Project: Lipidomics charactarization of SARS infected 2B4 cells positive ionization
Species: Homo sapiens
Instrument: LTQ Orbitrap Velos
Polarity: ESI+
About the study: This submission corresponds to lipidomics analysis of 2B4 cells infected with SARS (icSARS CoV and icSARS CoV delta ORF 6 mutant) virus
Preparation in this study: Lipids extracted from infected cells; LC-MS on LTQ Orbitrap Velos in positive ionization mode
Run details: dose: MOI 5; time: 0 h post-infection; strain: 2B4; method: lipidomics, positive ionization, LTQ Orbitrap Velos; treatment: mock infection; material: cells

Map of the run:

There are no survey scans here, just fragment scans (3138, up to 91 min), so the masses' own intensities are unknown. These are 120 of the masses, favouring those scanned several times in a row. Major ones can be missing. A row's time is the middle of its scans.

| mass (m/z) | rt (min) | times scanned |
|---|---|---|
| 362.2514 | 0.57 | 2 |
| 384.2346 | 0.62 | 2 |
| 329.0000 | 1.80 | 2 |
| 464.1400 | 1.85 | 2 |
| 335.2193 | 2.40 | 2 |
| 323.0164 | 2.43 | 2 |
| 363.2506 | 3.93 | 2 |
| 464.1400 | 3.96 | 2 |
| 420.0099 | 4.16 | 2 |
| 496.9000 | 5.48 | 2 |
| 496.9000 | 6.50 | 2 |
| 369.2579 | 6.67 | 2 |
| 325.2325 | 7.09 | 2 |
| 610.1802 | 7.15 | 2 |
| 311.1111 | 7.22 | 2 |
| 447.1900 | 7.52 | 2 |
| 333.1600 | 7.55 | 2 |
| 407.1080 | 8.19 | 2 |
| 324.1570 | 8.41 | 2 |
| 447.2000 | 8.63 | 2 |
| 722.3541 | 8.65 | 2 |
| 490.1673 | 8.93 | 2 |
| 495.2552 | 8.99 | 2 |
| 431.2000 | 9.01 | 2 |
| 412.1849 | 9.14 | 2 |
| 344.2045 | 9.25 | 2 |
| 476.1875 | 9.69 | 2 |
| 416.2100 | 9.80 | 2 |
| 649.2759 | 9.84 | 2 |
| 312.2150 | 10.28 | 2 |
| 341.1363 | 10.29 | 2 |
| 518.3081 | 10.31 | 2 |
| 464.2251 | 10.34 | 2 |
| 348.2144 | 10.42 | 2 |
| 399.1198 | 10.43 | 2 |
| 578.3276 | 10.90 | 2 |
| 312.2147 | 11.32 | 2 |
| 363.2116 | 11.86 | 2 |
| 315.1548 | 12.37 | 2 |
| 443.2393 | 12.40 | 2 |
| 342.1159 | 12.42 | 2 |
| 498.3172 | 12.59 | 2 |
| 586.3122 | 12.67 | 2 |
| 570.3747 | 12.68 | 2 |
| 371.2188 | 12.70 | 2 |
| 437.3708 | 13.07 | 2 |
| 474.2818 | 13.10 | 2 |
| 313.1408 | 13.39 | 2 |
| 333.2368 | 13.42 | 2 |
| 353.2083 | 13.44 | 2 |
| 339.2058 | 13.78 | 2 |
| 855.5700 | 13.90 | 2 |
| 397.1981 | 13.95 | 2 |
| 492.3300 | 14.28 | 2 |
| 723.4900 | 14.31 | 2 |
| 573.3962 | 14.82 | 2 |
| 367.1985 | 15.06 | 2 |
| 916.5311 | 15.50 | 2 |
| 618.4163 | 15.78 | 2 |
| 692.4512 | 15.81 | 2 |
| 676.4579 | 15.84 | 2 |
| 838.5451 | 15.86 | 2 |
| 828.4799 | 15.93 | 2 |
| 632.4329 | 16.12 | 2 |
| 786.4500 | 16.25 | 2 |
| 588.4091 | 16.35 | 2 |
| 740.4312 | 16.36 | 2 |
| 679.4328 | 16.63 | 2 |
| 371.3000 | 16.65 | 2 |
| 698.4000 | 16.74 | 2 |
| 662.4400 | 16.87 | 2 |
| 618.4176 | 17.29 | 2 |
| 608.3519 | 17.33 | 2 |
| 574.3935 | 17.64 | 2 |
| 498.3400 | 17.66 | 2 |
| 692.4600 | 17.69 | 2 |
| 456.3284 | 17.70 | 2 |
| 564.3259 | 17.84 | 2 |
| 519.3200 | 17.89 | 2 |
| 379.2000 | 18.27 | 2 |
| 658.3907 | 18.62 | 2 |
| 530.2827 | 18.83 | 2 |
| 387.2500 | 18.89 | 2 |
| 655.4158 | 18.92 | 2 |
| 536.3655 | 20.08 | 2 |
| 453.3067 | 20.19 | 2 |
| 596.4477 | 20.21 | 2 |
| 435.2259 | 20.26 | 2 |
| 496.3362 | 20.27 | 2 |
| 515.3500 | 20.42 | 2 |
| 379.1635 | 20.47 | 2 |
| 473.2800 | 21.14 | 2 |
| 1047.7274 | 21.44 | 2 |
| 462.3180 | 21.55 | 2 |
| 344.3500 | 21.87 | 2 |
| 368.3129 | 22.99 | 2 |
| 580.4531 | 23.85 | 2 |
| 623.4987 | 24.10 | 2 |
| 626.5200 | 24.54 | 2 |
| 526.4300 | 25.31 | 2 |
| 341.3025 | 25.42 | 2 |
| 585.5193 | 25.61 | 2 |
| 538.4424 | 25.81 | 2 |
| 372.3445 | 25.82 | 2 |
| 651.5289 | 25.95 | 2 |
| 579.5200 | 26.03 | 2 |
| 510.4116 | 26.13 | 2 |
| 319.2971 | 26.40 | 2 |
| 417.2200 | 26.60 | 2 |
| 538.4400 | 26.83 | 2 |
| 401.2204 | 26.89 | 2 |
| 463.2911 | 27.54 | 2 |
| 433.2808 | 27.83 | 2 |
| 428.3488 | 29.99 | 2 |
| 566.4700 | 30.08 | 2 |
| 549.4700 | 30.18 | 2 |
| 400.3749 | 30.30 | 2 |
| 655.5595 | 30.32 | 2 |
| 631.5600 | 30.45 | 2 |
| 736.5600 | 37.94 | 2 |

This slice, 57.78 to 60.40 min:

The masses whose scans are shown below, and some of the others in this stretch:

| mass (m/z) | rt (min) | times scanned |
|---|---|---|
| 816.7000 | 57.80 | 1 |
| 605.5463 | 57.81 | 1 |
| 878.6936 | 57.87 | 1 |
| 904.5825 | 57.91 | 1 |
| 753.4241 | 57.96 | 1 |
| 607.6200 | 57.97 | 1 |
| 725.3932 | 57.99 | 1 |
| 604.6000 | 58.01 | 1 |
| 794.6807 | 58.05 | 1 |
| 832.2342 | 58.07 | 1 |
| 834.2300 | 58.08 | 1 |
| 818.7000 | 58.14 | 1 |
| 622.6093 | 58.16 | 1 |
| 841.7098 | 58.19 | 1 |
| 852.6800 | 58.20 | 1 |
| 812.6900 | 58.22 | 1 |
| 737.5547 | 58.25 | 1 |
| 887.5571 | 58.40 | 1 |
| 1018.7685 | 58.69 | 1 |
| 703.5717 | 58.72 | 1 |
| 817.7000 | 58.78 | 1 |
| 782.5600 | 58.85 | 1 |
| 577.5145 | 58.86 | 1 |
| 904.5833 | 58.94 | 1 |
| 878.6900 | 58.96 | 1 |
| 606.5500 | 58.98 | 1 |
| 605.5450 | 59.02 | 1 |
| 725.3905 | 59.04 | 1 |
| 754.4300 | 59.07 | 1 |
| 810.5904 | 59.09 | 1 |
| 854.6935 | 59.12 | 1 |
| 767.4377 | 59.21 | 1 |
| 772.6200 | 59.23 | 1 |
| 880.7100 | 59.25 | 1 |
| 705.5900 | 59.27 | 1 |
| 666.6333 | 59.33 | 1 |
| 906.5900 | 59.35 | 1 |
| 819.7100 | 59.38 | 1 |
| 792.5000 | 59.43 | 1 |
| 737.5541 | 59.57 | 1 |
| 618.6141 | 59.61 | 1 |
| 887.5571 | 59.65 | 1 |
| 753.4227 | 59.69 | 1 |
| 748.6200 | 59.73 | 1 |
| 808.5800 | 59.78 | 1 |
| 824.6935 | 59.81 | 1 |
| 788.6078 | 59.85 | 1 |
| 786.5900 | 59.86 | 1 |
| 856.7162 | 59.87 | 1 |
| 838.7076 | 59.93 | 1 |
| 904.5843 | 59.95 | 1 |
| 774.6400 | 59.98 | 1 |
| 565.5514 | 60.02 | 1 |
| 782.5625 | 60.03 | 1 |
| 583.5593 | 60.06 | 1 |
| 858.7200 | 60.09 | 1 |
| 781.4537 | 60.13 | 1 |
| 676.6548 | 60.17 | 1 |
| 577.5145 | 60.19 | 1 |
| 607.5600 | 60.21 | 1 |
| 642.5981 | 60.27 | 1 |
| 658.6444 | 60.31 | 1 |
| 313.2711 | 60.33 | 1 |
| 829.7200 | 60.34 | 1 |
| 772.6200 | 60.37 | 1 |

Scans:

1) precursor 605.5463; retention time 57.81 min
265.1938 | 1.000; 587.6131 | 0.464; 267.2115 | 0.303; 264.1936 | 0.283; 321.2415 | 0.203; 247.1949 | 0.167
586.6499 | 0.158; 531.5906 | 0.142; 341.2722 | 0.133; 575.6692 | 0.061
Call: Tentative composition C39H73O4+. A better scan would help confirm this.

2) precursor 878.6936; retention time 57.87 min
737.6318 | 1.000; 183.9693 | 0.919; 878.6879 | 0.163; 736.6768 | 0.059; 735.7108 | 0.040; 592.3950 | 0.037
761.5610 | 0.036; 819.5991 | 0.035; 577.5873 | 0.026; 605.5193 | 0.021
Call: Tentative composition C52H97NO7P+. A better scan would help confirm this.

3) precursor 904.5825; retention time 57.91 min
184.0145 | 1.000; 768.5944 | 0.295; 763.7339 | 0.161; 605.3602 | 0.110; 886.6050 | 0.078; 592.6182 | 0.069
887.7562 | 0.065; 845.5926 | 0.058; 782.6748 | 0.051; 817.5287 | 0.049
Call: Tentative composition C47H87NO13P+. This ion alone may not settle the call.
Annotated peaks: 768.5944 = C44H82NO9+; 605.3602 = C27H58O12P+; 184.0145 = C7H7NO3P+

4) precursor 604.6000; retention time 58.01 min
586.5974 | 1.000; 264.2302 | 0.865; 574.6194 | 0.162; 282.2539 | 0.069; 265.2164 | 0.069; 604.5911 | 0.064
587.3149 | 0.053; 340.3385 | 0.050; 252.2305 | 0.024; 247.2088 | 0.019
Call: Tentative composition C40H78NO2+. A better scan would help confirm this.

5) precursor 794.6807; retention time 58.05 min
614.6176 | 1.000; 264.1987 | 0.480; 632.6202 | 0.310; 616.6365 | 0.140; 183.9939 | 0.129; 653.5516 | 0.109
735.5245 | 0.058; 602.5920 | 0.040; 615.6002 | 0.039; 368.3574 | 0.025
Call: Probably HexCer 42:1;O2, C48H93NO8, as [M+H-H2O]+.
Annotated peaks: 632.6202 = C46H80+•; 616.6365 = C42H82NO+; 614.6176 = C42H80NO+

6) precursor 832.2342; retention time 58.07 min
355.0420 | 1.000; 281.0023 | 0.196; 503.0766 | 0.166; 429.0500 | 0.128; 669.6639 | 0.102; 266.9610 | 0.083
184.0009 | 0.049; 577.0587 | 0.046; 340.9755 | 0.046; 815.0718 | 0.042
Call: Likely siloxane background ion. A better scan would help confirm this.

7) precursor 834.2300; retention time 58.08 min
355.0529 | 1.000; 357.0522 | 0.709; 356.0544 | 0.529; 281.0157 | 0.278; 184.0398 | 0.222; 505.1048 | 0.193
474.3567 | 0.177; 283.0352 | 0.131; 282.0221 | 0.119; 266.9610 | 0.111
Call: Likely siloxane background ion. A better scan would help confirm this.

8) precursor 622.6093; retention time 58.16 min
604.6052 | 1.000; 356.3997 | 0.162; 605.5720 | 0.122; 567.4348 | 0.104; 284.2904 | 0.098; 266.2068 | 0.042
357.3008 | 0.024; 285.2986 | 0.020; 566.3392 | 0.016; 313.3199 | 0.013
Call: The ion is C40H80NO3+.

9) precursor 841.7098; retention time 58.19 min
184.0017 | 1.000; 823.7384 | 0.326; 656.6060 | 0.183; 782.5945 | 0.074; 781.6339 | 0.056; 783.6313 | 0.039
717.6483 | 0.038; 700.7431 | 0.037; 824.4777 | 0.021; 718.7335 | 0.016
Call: Tentative composition C49H98N2O6P+. A better scan would help confirm this.

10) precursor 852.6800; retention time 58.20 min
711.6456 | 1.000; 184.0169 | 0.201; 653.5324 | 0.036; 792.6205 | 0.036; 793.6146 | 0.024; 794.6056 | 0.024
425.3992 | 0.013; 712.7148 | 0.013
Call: Tentative composition C50H95NO7P+. A better scan would help confirm this.

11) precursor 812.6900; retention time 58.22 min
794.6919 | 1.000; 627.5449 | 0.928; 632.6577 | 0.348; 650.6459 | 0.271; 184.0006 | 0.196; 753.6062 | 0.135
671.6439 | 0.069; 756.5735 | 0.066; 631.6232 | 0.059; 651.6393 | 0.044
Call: Tentative composition C48H94NO8+.

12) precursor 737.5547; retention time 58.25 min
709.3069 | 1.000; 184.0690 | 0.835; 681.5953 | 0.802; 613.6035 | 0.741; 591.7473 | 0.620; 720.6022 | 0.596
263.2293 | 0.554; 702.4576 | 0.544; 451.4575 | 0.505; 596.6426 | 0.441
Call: Tentative composition C42H78N2O6P+. A better scan would help confirm this. Some main peaks are unassigned, so the spectrum may be mixed.

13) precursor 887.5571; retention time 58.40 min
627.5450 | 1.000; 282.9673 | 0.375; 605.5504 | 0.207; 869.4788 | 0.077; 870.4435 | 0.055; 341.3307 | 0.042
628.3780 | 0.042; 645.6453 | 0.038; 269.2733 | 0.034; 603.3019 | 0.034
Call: Ion C45H85NaO13P+, likely [M+Na]+ of C45H85O13P; structure open. A better scan would help confirm this.

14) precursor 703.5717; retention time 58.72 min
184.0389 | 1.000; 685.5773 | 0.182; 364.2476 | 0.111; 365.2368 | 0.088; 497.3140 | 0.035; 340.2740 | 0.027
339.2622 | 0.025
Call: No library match. Tentative formulas, best first: C39H80N2O6P+ 0.14.

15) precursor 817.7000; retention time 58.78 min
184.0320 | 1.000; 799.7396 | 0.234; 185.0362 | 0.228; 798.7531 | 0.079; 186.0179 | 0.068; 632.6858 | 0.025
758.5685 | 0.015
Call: Tentative composition C47H96N2O6P+. The selected precursor is its M+2 isotope peak.

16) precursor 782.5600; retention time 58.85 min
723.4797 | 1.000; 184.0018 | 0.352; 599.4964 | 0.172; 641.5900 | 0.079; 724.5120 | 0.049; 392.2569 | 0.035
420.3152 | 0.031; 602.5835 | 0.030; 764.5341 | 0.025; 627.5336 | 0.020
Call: Tentative composition C42H82NNaO8P+.

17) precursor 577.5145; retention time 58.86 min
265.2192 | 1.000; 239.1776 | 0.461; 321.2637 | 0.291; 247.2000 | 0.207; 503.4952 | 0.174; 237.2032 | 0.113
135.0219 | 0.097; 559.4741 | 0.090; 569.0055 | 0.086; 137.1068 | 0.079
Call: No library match. No formula scored well. Small ions: 137.1068 C8H13N2+.

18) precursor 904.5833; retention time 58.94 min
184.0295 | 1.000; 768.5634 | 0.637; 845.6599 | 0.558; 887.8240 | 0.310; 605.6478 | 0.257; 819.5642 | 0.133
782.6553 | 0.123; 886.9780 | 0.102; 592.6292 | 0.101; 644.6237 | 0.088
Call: Tentative composition C47H87NO13P+.
Annotated peaks: 768.5634 = C44H81O8P+•

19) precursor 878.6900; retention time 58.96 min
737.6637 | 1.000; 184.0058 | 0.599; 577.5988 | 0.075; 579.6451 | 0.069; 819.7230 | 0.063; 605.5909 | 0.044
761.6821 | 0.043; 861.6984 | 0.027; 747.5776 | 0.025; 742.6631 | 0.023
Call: Tentative composition C52H97NO7P+.

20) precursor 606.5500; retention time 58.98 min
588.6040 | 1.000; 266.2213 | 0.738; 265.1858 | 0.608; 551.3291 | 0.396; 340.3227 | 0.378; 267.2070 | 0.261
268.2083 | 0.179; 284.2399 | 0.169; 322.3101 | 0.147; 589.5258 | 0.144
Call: Tentative composition C39H73O4+. The selected precursor is its M+1 isotope peak.

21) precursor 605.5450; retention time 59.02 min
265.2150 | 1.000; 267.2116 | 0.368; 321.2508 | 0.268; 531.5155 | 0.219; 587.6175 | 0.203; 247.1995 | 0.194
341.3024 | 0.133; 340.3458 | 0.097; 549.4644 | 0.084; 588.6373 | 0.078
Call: The ion is C39H73O4+. A better scan would help confirm this.

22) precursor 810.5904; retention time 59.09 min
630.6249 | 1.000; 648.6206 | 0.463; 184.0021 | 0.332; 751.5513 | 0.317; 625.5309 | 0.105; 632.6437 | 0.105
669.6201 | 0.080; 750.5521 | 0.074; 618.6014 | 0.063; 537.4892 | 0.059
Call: Probably PC 38:4, C46H84NO8P, as [M+H]+. A better scan would help confirm this.

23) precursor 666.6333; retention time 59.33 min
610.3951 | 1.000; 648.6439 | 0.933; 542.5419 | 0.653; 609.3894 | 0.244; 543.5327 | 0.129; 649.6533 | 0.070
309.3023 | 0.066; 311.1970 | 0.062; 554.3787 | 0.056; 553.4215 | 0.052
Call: Tentative composition C42H84NO4+. Some main peaks are unassigned, so the spectrum may be mixed.

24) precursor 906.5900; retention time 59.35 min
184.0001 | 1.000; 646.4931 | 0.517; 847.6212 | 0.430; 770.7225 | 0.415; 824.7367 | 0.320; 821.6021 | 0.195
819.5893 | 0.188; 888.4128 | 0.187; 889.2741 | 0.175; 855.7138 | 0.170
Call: Tentative composition C47H87NO13P+. The selected precursor is its M+2 isotope peak.

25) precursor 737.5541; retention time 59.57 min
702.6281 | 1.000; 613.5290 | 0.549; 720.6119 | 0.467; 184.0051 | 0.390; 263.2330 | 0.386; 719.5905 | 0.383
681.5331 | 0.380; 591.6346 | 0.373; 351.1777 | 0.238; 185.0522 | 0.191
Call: Tentative composition C42H78N2O6P+. A better scan would help confirm this.

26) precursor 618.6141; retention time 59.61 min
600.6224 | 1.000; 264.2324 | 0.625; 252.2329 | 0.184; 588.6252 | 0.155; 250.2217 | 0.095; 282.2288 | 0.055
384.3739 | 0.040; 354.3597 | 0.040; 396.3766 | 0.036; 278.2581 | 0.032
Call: The ion is C41H80NO2+. A better scan would help confirm this.

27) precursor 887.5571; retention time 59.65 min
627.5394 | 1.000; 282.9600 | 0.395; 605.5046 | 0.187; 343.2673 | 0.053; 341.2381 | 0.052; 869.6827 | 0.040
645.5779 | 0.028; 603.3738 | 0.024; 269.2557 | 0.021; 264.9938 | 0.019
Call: Tentative composition C47H84O13P+. A better scan would help confirm this.

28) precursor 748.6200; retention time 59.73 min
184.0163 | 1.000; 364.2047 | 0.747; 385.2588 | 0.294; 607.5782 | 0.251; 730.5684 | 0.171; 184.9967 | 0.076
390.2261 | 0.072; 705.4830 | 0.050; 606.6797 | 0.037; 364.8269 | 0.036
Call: Tentative composition C42H87NO7P+. A better scan would help confirm this.

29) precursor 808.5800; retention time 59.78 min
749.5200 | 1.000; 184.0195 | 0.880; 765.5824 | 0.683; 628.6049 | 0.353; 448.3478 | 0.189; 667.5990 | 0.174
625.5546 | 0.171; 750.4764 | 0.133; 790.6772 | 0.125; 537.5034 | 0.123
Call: Tentative composition C46H83NO8P+. Some main peaks are unassigned, so the spectrum may be mixed.

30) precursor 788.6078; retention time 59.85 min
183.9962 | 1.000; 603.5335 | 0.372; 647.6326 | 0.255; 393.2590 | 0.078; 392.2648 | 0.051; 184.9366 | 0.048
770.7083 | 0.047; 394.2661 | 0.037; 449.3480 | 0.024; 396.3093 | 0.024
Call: Tentative composition C44H87NO8P+. A better scan would help confirm this.

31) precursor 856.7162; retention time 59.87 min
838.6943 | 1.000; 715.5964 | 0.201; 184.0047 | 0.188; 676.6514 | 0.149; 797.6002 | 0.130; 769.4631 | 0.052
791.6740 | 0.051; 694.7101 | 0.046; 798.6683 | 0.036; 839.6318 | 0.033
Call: Tentative composition C50H98NO9+. A better scan would help confirm this.

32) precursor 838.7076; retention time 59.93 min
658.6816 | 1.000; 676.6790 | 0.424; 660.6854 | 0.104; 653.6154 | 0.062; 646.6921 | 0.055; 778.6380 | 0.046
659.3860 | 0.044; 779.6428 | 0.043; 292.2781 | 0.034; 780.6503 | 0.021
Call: Ion C50H96NO8+, likely [M+H]+ of C50H95NO8; structure open. A better scan would help confirm this.
Annotated peaks: 658.6816 = C45H88NO+

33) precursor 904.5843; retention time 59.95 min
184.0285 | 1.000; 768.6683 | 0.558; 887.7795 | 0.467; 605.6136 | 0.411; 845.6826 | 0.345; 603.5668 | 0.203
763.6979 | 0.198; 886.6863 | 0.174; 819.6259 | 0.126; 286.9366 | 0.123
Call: Tentatively the lipid PI 38:4 (C47H83O13P, [M+NH4]+).

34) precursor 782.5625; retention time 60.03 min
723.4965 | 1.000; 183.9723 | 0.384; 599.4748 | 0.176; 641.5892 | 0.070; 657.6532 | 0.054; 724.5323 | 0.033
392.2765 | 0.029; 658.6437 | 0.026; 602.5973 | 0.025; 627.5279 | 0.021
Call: Tentative composition C42H82NNaO8P+. A better scan would help confirm this.

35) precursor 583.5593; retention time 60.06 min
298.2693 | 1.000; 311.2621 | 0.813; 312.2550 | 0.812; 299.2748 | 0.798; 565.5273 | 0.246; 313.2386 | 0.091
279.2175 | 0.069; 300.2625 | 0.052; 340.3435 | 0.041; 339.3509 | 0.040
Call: Tentative composition C37H75O4+. A better scan would help confirm this.

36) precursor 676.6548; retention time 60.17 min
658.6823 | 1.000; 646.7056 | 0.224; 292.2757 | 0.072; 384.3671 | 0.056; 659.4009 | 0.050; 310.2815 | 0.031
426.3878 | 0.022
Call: Likely inorganic or metal-containing ion.

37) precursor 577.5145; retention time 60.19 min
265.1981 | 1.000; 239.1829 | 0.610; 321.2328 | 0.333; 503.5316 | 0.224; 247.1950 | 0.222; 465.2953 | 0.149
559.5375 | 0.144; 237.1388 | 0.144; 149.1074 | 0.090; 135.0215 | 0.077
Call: The ion is C37H69O4+. A better scan would help confirm this.

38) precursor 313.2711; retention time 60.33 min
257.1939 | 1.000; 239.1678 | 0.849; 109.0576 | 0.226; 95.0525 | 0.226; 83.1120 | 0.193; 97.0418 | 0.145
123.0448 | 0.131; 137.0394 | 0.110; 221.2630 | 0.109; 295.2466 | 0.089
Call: Tentative composition C19H37O3+. A better scan would help confirm this. Some main peaks are unassigned, so the spectrum may be mixed.

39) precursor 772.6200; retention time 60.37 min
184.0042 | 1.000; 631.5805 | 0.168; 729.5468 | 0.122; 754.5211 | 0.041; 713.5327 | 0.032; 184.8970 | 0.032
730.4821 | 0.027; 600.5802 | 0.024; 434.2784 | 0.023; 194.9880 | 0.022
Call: Tentative composition C44H87NO7P+. A better scan would help confirm this.

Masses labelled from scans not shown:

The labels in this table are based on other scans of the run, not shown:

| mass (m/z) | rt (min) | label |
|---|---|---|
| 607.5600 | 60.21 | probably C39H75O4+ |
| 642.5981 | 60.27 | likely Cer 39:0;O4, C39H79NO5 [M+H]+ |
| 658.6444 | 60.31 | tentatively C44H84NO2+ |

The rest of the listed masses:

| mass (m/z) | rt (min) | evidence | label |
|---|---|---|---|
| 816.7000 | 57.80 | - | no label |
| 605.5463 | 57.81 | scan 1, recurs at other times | tentatively C39H73O4+ (perhaps background, or a peak's tail) |
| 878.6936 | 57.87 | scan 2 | tentatively C52H97NO7P+ |
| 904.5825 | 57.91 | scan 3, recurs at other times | tentatively C47H87NO13P+ (perhaps background, or a peak's tail) |
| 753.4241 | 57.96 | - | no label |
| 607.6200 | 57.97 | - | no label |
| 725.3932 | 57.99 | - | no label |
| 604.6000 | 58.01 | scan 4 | tentatively C40H78NO2+ |
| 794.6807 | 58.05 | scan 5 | likely HexCer 42:1;O2, C48H93NO8 [M+H-H2O]+ |
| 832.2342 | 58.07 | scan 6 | probably a siloxane background ion |
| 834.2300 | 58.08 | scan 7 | probably a siloxane background ion |
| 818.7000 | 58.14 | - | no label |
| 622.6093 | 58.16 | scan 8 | probably C40H80NO3+ |
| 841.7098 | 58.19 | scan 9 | tentatively C49H98N2O6P+ |
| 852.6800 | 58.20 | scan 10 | tentatively C50H95NO7P+ |
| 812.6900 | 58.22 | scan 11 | tentatively C48H94NO8+ |
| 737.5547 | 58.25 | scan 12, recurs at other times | tentatively C42H78N2O6P+ (the spectrum may be mixed) (perhaps background, or a peak's tail) |
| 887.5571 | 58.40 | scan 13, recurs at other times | probably C45H85O13P [M+Na]+ (perhaps background, or a peak's tail) |
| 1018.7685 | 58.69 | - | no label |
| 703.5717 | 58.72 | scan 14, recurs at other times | no label (perhaps background, or a peak's tail) |
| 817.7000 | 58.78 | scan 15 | perhaps an isotope peak of C47H96N2O6P+ |
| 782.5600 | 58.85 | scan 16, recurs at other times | tentatively C42H82NNaO8P+ (perhaps background, or a peak's tail) |
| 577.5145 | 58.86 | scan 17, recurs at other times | no label (perhaps background, or a peak's tail) |
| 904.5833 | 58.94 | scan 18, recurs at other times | tentatively C47H87NO13P+ (perhaps background, or a peak's tail) |
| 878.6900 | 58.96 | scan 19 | tentatively C52H97NO7P+ |
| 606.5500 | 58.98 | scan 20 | perhaps an isotope peak of C39H73O4+ |
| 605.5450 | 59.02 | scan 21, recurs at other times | probably C39H73O4+ (perhaps background, or a peak's tail) |
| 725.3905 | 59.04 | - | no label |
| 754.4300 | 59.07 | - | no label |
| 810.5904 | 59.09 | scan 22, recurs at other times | likely PC 38:4, C46H84NO8P [M+H]+ (perhaps background, or a peak's tail) |
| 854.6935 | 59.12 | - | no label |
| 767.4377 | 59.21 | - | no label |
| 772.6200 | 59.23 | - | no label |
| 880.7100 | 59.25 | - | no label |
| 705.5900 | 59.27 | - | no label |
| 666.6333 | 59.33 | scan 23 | tentatively C42H84NO4+ (the spectrum may be mixed) |
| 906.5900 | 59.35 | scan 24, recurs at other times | perhaps an isotope peak of C47H87NO13P+ (perhaps background, or a peak's tail) |
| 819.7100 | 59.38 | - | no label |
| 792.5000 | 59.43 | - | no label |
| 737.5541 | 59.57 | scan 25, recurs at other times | tentatively C42H78N2O6P+ (perhaps background, or a peak's tail) |
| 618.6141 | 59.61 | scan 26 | probably C41H80NO2+ |
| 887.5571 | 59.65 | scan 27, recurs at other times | tentatively C47H84O13P+ (perhaps background, or a peak's tail) |
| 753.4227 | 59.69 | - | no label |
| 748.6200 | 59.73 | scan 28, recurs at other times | tentatively C42H87NO7P+ (perhaps background, or a peak's tail) |
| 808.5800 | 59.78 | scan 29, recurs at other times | tentatively C46H83NO8P+ (the spectrum may be mixed) (perhaps background, or a peak's tail) |
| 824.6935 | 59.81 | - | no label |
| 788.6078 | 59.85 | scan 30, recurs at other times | tentatively C44H87NO8P+ (perhaps background, or a peak's tail) |
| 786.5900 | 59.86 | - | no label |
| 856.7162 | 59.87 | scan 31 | tentatively C50H98NO9+ |
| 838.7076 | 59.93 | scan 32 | probably C50H95NO8 [M+H]+ |
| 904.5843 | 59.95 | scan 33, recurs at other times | tentatively PI 38:4, C47H83O13P [M+NH4]+ (perhaps background, or a peak's tail) |
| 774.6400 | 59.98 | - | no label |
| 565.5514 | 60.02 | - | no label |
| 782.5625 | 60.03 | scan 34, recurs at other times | tentatively C42H82NNaO8P+ (perhaps background, or a peak's tail) |
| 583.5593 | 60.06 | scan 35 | tentatively C37H75O4+ |
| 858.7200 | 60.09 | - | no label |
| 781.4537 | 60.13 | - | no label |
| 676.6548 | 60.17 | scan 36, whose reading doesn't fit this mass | no label |
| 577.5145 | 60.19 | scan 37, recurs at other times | probably C37H69O4+ (perhaps background, or a peak's tail) |
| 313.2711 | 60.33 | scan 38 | tentatively C19H37O3+ (the spectrum may be mixed) |
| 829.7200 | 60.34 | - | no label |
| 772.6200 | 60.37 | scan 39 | tentatively C44H87NO7P+ |